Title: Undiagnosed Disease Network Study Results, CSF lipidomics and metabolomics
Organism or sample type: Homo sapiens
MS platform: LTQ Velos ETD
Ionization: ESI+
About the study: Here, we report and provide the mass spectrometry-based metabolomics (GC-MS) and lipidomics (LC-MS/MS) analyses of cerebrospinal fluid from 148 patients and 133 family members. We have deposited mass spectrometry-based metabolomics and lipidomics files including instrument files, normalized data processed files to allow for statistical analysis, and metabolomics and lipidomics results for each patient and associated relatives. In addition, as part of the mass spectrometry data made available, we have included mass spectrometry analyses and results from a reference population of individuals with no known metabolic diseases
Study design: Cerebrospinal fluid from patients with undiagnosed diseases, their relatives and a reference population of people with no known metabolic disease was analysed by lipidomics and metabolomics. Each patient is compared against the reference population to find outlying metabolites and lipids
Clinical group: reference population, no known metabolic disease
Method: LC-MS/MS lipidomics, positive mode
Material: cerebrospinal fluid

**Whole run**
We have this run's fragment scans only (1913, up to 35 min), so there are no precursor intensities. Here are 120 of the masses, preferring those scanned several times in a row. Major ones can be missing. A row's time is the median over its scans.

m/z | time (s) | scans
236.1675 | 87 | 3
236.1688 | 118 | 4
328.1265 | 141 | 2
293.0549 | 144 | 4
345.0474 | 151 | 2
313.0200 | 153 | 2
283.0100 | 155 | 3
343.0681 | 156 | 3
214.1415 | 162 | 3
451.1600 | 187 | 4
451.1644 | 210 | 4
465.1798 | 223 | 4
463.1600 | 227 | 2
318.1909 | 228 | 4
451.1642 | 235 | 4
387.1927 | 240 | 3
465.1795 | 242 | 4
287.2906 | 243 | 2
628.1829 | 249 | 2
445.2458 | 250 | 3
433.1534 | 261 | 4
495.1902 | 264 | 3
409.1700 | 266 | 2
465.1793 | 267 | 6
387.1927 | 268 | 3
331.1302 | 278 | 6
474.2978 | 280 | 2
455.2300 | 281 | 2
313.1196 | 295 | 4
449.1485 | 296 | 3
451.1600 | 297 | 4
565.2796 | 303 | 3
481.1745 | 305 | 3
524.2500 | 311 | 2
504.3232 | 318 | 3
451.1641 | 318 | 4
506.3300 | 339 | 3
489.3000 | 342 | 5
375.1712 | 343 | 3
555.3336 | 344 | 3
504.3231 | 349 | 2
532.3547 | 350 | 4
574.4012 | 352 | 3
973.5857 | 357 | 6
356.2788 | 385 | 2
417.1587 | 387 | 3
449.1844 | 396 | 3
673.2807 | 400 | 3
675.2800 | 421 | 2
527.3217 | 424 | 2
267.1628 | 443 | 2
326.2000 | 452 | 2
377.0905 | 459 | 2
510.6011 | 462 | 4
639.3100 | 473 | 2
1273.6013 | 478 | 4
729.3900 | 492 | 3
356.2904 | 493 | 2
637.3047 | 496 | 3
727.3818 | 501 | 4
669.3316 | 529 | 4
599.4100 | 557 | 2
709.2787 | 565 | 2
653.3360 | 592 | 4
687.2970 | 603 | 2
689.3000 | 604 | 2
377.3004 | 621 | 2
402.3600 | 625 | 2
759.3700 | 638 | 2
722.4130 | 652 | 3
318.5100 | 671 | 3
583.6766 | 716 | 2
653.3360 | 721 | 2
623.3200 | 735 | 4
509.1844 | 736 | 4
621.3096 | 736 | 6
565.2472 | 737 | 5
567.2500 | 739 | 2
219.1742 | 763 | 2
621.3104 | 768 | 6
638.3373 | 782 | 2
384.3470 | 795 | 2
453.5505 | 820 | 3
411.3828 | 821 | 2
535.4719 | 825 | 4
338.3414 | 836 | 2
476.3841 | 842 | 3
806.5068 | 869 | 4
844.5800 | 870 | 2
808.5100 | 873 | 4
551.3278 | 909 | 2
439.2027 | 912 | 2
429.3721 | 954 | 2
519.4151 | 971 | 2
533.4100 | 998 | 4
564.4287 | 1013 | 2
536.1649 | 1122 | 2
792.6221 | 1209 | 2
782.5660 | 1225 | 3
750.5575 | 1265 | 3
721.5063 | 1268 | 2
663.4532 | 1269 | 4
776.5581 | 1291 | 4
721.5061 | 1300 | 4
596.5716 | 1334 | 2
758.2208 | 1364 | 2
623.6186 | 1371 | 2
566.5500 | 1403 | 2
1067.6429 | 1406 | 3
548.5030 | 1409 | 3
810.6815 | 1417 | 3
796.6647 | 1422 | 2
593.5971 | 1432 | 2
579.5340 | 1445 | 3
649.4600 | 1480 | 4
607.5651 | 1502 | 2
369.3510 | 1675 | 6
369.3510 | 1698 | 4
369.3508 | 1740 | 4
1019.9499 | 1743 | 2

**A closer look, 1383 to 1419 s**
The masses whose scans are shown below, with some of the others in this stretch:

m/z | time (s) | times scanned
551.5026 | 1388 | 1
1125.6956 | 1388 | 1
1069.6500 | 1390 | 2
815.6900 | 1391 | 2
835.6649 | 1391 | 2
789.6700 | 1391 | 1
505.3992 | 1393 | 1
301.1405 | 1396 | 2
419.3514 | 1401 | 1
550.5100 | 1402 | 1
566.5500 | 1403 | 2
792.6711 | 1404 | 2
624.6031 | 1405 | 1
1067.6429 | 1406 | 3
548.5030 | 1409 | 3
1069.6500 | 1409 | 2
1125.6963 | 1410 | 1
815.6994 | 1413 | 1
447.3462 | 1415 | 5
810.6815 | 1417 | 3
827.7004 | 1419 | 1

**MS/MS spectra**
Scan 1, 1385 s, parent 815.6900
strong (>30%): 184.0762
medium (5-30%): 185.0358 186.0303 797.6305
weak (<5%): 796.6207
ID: Tentatively the lipid SM 42:2;O2 (C47H93N2O6P, [M+H]+). The selected precursor is its M+2 isotope peak. Estimated probability 0.64.

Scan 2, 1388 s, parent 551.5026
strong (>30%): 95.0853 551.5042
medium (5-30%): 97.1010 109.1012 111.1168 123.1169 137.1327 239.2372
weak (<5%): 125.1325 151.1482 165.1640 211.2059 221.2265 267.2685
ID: The ion is C35H67O4+. Estimated probability 1.00. Class: Glycerolipids.

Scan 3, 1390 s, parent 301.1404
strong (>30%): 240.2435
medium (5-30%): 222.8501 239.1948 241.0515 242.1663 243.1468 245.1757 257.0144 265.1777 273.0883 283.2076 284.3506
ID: The ion is C16H22NaO4+. Another ion of the same compound would help confirm this.

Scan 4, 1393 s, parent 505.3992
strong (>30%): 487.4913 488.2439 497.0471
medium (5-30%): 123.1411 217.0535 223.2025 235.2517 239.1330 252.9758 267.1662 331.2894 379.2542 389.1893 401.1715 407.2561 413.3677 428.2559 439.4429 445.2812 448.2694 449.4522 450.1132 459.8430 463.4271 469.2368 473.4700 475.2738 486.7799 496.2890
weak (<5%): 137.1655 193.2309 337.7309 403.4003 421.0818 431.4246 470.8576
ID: Tentative composition C30H53N2O4+. This scan alone may not settle the call.

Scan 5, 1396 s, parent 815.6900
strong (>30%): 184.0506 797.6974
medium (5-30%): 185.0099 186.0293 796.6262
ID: Tentatively the lipid SM 42:2;O2 (C47H93N2O6P, [M+H]+). The selected precursor is its M+2 isotope peak. Estimated probability 0.63.

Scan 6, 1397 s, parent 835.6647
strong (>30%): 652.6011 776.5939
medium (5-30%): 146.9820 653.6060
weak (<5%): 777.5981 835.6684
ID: Lipid SM 42:2;O2 (C47H93N2O6P, [M+Na]+); chains and positions are not fixed. Estimated probability 0.93.

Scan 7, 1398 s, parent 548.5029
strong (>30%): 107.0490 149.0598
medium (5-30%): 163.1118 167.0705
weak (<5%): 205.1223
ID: Peaks explained: 149.0598 C9H9O2+, 107.0490 C7H7O+. [M+NH4]+ of C35H62O3; probably Irganox 1076, CCCCCCCCCCCCCCCCCCOC(=O)CCc1cc(C(C)(C)C)c(O)c(C(C)(C)C)c1 or a near isomer. Estimated probability 0.82.

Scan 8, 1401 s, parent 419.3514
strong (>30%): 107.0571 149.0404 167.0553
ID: Tentative composition C27H47O3+. This scan alone may not settle the call. Some main peaks are unassigned, so the spectrum may be mixed.

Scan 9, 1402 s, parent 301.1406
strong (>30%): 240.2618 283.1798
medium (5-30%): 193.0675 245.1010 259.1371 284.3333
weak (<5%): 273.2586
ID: Tentative composition C16H22NaO4+. This scan alone may not settle the call.

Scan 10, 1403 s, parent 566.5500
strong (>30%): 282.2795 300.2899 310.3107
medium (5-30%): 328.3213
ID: Ion C36H72NO3+, likely [M+H]+ of C36H71NO3; structure open. Estimated probability 0.99.
Possible structures for C36H71NO3 [M+H]+ (probability): N-hexadecanoyl-N-(2-hydroxyethyl)octadecanamide, CCCCCCCCCCCCCCCCCC(=O)N(CCO)C(=O)CCCCCCCCCCCCCCC: 6%; CCCCCCCCCCCCCCCCCC(=O)NCCOC(=O)CCCCCCCCCCCCCCC (in silico): 3%; CCCCCCCCCCCCCCCCCC(=O)OCCNC(=O)CCCCCCCCCCCCCCC (in silico): 3%; other: 88%

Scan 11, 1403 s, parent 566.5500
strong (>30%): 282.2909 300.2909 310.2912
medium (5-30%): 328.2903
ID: The ion is C36H72NO3+. This scan alone may not settle the call.

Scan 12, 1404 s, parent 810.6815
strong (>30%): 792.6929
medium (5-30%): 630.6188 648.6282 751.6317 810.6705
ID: Precursor loses C6H12O6 to 630.6188. Tentative composition C48H92NO8+. This scan alone may not settle the call. Some main peaks are unassigned, so the spectrum may be mixed.

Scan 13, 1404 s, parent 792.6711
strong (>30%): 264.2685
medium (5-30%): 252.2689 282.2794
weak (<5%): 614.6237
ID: Probably HexCer 42:2;O2, C48H91NO8, as [M+H-H2O]+. Estimated probability 0.73.

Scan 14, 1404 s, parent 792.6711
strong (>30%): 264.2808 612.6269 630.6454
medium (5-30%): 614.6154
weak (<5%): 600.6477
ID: Tentative composition C48H90NO7+.

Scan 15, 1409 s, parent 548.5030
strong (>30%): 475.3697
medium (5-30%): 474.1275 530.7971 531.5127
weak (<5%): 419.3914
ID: The ion is C35H66NO3+. This scan alone may not settle the call. Some main peaks are unassigned, so the spectrum may be mixed.

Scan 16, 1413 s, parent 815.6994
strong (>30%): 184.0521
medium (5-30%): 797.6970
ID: Tentative composition C47H96N2O6P+. Estimated probability 0.51.

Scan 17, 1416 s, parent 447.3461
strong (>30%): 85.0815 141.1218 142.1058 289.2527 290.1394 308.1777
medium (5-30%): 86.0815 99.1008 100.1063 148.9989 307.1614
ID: Tentative composition C28H47O4+. Some main peaks are unassigned, so the spectrum may be mixed.

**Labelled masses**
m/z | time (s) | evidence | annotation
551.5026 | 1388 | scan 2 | C35H67O4+
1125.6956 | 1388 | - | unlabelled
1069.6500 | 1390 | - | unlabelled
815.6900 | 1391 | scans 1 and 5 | perhaps an isotope peak of C47H94N2O6P+
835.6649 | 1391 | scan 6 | SM 42:2;O2, C47H93N2O6P [M+Na]+
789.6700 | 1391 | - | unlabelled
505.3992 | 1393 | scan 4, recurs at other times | tentatively C30H53N2O4+ (perhaps background, or a peak's tail)
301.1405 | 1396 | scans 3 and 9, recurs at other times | probably C16H22NaO4+ (perhaps background, or a peak's tail)
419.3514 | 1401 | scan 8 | tentatively C27H47O3+ (the spectrum may be mixed)
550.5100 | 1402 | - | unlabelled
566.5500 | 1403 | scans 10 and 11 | probably C36H71NO3 [M+H]+
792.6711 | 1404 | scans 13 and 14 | likely HexCer 42:2;O2, C48H91NO8 [M+H-H2O]+
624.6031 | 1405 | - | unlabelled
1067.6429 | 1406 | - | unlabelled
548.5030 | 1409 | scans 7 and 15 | likely Irganox 1076 or an isomer, C35H62O3 [M+NH4]+, usually a lab contaminant
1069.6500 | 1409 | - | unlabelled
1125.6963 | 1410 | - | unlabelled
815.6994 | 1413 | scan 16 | tentatively C47H96N2O6P+
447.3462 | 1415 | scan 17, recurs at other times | tentatively C28H47O4+ (the spectrum may be mixed) (perhaps background, or a peak's tail)
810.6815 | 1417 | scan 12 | tentatively C48H92NO8+ (the spectrum may be mixed)
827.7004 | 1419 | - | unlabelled